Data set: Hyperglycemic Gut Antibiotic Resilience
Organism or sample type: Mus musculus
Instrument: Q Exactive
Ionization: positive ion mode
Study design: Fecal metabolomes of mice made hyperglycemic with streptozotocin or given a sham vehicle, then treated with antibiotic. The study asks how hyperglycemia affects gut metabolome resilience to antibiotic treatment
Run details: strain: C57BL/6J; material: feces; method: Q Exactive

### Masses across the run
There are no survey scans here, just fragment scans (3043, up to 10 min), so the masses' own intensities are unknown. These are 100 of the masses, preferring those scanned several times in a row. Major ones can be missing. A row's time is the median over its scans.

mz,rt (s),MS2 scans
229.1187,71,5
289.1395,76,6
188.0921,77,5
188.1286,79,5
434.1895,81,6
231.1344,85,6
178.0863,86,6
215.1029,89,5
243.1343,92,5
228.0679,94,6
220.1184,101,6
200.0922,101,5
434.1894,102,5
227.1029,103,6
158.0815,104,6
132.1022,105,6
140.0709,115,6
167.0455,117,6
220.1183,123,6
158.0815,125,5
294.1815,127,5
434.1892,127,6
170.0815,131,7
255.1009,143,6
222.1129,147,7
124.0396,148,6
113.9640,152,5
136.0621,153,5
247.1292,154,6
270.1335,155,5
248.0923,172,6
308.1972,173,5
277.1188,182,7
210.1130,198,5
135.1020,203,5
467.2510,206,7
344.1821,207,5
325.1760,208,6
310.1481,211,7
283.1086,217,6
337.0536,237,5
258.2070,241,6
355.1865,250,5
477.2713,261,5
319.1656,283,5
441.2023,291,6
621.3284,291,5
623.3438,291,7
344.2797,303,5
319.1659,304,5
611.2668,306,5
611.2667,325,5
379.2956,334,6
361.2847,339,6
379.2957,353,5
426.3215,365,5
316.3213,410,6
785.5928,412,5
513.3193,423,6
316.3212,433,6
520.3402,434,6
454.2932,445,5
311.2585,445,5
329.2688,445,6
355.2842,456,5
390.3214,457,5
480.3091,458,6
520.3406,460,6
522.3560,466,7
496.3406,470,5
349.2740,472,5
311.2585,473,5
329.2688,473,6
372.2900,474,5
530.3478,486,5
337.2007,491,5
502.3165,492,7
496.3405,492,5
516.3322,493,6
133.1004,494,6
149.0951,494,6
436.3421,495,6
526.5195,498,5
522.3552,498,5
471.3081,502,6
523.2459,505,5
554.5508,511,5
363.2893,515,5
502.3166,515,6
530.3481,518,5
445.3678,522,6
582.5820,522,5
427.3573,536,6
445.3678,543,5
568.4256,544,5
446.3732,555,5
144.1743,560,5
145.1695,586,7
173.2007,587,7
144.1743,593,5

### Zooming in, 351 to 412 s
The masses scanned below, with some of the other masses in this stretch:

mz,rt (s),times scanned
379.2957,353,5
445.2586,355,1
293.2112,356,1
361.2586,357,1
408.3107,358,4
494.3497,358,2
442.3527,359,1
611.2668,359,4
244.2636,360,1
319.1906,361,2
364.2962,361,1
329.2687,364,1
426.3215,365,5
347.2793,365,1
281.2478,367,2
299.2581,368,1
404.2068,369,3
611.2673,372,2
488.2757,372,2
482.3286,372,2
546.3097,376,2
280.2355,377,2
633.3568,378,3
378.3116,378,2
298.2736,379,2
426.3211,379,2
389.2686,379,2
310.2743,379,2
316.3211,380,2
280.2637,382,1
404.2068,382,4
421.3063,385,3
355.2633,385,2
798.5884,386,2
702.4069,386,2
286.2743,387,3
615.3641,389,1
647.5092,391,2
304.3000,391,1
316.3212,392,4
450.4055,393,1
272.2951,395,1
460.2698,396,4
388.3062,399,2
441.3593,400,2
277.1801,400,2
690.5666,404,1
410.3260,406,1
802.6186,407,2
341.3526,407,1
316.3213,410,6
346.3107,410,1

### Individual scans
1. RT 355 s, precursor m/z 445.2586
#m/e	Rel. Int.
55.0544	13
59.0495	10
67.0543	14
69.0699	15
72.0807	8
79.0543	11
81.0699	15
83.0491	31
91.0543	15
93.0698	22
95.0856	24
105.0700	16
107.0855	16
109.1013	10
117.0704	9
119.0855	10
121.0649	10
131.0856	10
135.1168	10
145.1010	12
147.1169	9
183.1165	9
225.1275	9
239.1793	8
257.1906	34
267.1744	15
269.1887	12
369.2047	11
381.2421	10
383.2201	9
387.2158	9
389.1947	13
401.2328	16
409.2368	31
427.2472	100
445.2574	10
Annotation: Fragment formulas: 427.2472 C26H35O5+, 257.1906 C18H25O+, 83.0491 C5H7O+. The ion is C26H37O6+.

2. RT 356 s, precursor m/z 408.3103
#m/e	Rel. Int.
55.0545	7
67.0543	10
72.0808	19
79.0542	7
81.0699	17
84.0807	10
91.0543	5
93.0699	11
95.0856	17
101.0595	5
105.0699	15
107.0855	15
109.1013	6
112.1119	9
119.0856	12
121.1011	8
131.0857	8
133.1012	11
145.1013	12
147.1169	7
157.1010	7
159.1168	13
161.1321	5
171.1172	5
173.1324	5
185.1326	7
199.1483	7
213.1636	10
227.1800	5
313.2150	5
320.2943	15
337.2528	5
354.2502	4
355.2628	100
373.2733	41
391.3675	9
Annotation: Assigned product ions: 373.2733 C24H37O3+, 355.2628 C24H35O2+. The ion is C24H42NO4+. Class: Steroids and steroid derivatives.

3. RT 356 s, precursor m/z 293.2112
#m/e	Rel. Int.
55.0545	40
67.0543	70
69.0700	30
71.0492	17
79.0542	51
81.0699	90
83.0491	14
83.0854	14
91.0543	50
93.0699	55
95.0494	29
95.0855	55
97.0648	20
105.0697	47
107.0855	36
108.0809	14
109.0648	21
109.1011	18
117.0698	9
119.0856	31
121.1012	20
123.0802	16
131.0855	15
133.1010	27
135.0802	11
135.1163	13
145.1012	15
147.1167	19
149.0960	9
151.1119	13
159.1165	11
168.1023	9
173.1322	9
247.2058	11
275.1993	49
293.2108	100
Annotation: Peaks explained: 81.0699 C6H9+, 67.0543 C5H7+. The ion is C18H29O3+. Class: Fatty Acyls.

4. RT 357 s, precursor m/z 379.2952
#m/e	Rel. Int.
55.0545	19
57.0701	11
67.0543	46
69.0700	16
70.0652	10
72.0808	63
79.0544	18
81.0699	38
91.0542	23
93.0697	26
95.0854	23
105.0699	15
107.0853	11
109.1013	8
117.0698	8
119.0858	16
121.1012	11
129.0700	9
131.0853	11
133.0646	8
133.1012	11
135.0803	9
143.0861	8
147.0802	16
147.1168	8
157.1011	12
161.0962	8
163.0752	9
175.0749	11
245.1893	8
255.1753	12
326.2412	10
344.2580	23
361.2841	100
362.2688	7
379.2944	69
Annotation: Assigned product ions: 361.2841 C22H37N2O2+, 81.0699 C6H9+, 72.0808 C4H10N+, 67.0543 C5H7+. Ion C22H39N2O3+, likely [M+H]+ of C22H38N2O3; structure open.

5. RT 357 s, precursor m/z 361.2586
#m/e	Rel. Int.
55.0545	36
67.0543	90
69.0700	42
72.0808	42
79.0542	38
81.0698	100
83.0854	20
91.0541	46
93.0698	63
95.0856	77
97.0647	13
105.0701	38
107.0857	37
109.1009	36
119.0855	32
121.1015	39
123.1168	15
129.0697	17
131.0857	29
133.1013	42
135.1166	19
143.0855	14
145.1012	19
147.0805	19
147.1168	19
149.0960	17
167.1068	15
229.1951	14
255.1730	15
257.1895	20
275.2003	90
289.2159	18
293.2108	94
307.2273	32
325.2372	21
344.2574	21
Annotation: Mass differences fit 2 H2O to 325.2372, 3 H2O to 307.2273. Small ions: 95.0856 C7H11+, 93.0698 C7H9+, 91.0541 C7H7+, 81.0698 C6H9+, 67.0543 C5H7+.

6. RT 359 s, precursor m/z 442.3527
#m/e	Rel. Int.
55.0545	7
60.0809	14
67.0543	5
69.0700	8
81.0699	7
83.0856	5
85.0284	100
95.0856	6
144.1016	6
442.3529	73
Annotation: Peaks explained: 85.0284 C4H5O2+, 69.0700 C5H9+, 60.0809 C3H10N+, 55.0545 C4H7+. Fragments are those of a acylcarnitine. Mass fits CAR 18:1;O, C25H47NO5, as [M+H]+.

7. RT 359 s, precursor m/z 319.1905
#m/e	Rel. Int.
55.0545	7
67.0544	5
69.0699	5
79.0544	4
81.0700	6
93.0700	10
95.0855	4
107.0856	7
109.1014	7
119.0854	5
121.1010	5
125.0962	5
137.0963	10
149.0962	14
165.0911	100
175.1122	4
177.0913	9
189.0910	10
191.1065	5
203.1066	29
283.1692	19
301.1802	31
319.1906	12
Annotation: Assigned ions: 301.1802 C19H25O3+, 283.1692 C19H23O2+, 203.1066 C13H15O2+, 165.0911 C10H13O2+, 149.0962 C10H13O+, 137.0963 C9H13O+. The ion is C19H27O4+.

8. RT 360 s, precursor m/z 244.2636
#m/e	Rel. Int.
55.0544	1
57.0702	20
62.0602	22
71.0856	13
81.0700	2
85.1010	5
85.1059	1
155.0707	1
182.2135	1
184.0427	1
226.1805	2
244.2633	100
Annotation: Fragment formulas: 85.1010 C6H13+, 71.0856 C5H11+, 62.0602 C2H8NO+, 57.0702 C4H9+. Ion C15H34NO+, likely [M+H]+ of C15H33NO; structure open.
Ranked candidates for C15H33NO [M+H]+:
  2-(tridecan-2-ylamino)ethanol, CCCCCCCCCCCC(C)NCCO: 16%
  other: 84%

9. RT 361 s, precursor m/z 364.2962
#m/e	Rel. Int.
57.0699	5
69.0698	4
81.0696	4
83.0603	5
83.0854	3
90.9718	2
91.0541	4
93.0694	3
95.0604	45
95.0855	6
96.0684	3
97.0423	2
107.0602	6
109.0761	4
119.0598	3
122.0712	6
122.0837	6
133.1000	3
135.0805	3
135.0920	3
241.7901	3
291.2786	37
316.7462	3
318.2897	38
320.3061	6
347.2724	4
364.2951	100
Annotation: Fragment formulas: 320.3061 C20H38N3+, 318.2897 C20H36N3+, 291.2786 C19H35N2+, 95.0604 C5H7N2+. Tentative composition C21H38N3O2+.
Ranked candidates for C21H37N3O2 [M+H]+:
  CCCCCCCCCCCCCCC1NC(C(=O)O)Cc2[nH]cnc21 (in silico): 12%
  other: 88%

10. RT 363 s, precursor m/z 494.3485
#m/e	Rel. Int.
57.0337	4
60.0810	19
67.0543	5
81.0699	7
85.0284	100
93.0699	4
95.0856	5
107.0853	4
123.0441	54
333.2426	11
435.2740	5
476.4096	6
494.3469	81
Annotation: Assigned product ions: 435.2740 C25H39O6+, 333.2426 C21H33O3+, 123.0441 C7H7O2+, 85.0284 C4H5O2+, 81.0699 C6H9+, 60.0810 C3H10N+. Level 3: CAR 21:4;O2 | C28H47NO6 | [M+H]+.

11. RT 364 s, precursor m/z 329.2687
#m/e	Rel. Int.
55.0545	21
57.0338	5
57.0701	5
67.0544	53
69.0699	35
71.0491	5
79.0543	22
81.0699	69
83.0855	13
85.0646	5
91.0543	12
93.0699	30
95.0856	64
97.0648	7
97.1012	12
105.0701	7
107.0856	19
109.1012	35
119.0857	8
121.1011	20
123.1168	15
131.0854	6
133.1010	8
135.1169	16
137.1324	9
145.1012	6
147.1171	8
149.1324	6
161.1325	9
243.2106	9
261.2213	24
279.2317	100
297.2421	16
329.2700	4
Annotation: Assigned product ions: 279.2317 C18H31O2+, 81.0699 C6H9+. Ion C19H37O4+, likely [M+H]+ of C19H36O4; structure open.

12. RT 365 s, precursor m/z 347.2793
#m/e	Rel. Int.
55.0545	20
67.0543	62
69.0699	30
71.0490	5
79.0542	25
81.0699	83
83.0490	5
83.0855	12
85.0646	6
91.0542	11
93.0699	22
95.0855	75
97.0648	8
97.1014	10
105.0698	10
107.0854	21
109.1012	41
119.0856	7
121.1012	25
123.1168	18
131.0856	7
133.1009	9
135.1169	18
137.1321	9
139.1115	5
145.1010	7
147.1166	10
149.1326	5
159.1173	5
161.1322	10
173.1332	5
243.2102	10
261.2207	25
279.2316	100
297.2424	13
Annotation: Assigned product ions: 279.2316 C18H31O2+, 109.1012 C8H13+, 95.0855 C7H11+, 81.0699 C6H9+, 69.0699 C5H9+, 67.0543 C5H7+. Ion C19H39O5+, likely [M+H]+ of C19H38O5; structure open. Class: Fatty Acyls.
Ranked candidates for C19H38O5 [M+H]+:
  methyl 9,10,18-trihydroxyoctadecanoate, COC(=O)CCCCCCCC(O)C(O)CCCCCCCCO: 4%
  9,18-dihydroxy-10-methoxyoctadecanoic acid, COC(CCCCCCCCO)C(O)CCCCCCCC(=O)O: 4%
  10,18-dihydroxy-9-methoxyoctadecanoic acid, COC(CCCCCCCC(=O)O)C(O)CCCCCCCCO: 4%
  other: 88%

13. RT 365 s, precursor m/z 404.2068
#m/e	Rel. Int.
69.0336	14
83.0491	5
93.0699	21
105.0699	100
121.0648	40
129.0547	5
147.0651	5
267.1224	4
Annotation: Fragments: 121.0648 C8H9O+, 105.0699 C8H9+. Ion C22H30NO6+, likely [M+NH4]+ of C22H26O6; structure open.
Ranked candidates for C22H26O6 [M+NH4]+:
  Cc1ccc(C2OC3COC(c4ccc(C)cc4)OC3C(C(O)CO)O2)cc1: 47%
  Cc1ccc(C2OCC(C(O)C(O)C3COC(c4ccc(C)cc4)O3)O2)cc1: 9%
  Cc1ccccc1C1OC2COC(c3ccccc3C)OC2C(C(O)CO)O1: 4%
  Cc1ccc(C2OCC(C3OC(c4ccc(C)cc4)OC3C(O)CO)O2)cc1: 3%
  other: 37%

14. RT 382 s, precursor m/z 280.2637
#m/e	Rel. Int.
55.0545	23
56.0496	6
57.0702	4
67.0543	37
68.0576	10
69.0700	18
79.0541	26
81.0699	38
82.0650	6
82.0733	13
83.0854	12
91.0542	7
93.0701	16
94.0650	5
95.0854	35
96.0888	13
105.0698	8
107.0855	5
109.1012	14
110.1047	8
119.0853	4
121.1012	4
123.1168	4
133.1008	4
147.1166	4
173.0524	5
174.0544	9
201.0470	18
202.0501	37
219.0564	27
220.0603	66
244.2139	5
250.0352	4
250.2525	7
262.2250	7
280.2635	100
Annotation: Mass differences fit CH2O to 250.2525. Fragment formulas: 95.0854 C7H11+, 81.0699 C6H9+, 79.0541 C6H7+, 69.0700 C5H9+, 67.0543 C5H7+, 55.0545 C4H7+. Tentative composition C18H34NO+.

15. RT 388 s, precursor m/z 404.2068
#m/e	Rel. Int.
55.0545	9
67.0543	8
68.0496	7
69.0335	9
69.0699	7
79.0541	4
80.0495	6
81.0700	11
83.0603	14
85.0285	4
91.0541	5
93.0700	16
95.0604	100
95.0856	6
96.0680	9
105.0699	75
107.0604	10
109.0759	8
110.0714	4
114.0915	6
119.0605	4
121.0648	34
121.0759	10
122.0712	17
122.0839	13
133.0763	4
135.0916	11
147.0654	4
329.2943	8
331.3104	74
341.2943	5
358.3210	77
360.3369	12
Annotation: The ion is C22H30NO6+. A better scan would help confirm this.

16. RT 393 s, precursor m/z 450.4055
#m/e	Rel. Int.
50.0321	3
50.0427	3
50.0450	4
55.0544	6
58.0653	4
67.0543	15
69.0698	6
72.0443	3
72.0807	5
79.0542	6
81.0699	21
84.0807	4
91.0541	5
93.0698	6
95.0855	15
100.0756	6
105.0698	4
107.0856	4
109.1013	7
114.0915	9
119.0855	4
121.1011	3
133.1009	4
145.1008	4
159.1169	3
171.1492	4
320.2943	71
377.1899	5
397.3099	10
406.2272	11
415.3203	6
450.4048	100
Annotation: Assigned product ions: 320.2943 C21H38NO+, 95.0855 C7H11+, 81.0699 C6H9+, 67.0543 C5H7+. Tentative composition C27H52N3O2+.

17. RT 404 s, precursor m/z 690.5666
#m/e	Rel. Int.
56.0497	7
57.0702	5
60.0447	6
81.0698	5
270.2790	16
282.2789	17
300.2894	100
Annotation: Tentative formulas, best first: C42H76NO6+ 0.87. If C42H76NO6+: assigned product ions: 300.2894 C18H38NO2+, 282.2789 C18H36NO+.

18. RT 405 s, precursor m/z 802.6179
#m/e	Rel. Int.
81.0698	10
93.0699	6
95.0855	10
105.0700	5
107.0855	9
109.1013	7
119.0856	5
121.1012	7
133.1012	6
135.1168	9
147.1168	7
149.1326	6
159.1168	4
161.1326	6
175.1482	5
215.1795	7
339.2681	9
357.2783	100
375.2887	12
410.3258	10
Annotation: Tentative composition C48H84NO8+. This ion alone may not settle the call.

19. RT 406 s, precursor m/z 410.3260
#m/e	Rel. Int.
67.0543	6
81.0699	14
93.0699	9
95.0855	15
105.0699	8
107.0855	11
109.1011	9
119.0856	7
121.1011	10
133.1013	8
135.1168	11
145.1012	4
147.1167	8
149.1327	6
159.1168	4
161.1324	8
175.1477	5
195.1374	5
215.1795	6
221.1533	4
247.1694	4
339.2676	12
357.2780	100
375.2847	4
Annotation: [M+NH4]+, C24H40O4, CC(CCC(=O)O)C1CCC2C3C(O)CC4CC(O)CCC4(C)C3CCC12C, ChenoDeoxyCholic acid [level 2] The spectrum does not separate it from Deoxycholic acid (CC(CCC(=O)O)C1CCC2C3CCC4CC(O)CCC4(C)C3CC(O)C12C). Compound class: Lipids and lipid-like molecules > Steroids and steroid derivatives.

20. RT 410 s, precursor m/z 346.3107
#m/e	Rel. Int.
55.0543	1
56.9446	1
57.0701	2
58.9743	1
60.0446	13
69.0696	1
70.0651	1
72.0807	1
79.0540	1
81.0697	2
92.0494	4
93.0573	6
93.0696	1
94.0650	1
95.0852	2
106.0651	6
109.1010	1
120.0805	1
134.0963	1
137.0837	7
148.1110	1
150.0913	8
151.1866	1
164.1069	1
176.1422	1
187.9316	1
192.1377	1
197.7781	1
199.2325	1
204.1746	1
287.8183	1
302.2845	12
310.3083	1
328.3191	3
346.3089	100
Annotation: Peaks explained: 302.2845 C21H36N+, 150.0913 C9H12NO+, 106.0651 C7H8N+, 92.0494 C6H6N+, 60.0446 C2H6NO+, 57.0701 C4H9+. Tentative composition C23H40NO+.

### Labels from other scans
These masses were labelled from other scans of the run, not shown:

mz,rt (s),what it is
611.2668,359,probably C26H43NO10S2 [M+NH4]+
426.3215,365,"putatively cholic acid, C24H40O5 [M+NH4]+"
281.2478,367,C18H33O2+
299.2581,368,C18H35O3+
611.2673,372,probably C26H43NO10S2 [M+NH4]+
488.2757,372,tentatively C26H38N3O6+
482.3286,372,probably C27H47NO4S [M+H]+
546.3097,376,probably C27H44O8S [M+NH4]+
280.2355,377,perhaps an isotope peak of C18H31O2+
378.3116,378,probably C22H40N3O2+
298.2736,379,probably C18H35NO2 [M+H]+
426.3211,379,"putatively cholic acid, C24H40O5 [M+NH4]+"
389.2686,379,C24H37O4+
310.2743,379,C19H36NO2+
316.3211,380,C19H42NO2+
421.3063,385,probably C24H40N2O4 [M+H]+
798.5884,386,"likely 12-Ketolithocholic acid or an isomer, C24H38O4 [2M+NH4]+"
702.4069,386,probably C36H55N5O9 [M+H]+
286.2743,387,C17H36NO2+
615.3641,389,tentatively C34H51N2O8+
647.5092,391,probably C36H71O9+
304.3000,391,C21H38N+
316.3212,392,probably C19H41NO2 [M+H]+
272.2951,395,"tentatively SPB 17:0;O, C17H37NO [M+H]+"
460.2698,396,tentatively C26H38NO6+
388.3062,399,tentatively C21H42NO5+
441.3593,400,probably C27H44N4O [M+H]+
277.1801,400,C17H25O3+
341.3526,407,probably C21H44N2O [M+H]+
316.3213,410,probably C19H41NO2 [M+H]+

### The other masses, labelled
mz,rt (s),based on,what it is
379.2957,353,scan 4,probably C22H38N2O3 [M+H]+
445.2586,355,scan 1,C26H37O6+
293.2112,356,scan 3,C18H29O3+
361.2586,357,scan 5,unlabelled
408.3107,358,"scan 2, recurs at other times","C24H42NO4+ (perhaps background, or a peak's tail)"
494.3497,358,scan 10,"CAR 21:4;O2, C28H47NO6 [M+H]+"
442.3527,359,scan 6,"CAR 18:1;O, C25H47NO5 [M+H]+"
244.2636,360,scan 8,probably C15H33NO [M+H]+
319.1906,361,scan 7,C19H27O4+
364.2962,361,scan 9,tentatively C21H38N3O2+
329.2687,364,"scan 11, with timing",probably [M+H-H2O]+ of the molecule that gives 347.2793 (C19H38O5)
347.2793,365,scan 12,probably C19H38O5 [M+H]+
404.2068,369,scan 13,probably C22H26O6 [M+NH4]+
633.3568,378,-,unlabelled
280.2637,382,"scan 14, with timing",probably [M+H-H2O]+ of the molecule that gives 298.2736 (C18H35NO2)
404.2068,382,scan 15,probably C22H30NO6+
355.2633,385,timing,probably [M+H-2H2O]+ of the molecule that gives 798.5884 (likely 12-Ketolithocholic acid or an isomer)
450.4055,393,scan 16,tentatively C27H52N3O2+
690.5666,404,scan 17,unlabelled
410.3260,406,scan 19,"putatively ChenoDeoxyCholic acid or an isomer, C24H40O4 [M+NH4]+"
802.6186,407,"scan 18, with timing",probably [2M+NH4]+ of the molecule that gives 410.3260 (putatively ChenoDeoxyCholic acid or an isomer)
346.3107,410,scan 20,tentatively C23H40NO+

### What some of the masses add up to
- At 365 s, 2 masses probably come from one molecule, C19H38O5: 347.2793 [M+H]+ and 329.2687 [M+H-H2O]+.
- At 379 s, 2 masses probably come from one molecule, C18H35NO2: 298.2736 [M+H]+ and 280.2637 [M+H-H2O]+.
- At 386 s, 2 masses probably come from one molecule, likely 12-Ketolithocholic acid or an isomer (C24H38O4): 798.5884 [2M+NH4]+ and 355.2633 [M+H-2H2O]+.
- At 406 s, 2 masses probably come from one molecule, putatively ChenoDeoxyCholic acid or an isomer (C24H40O4): 410.3260 [M+NH4]+ and 802.6186 [2M+NH4]+.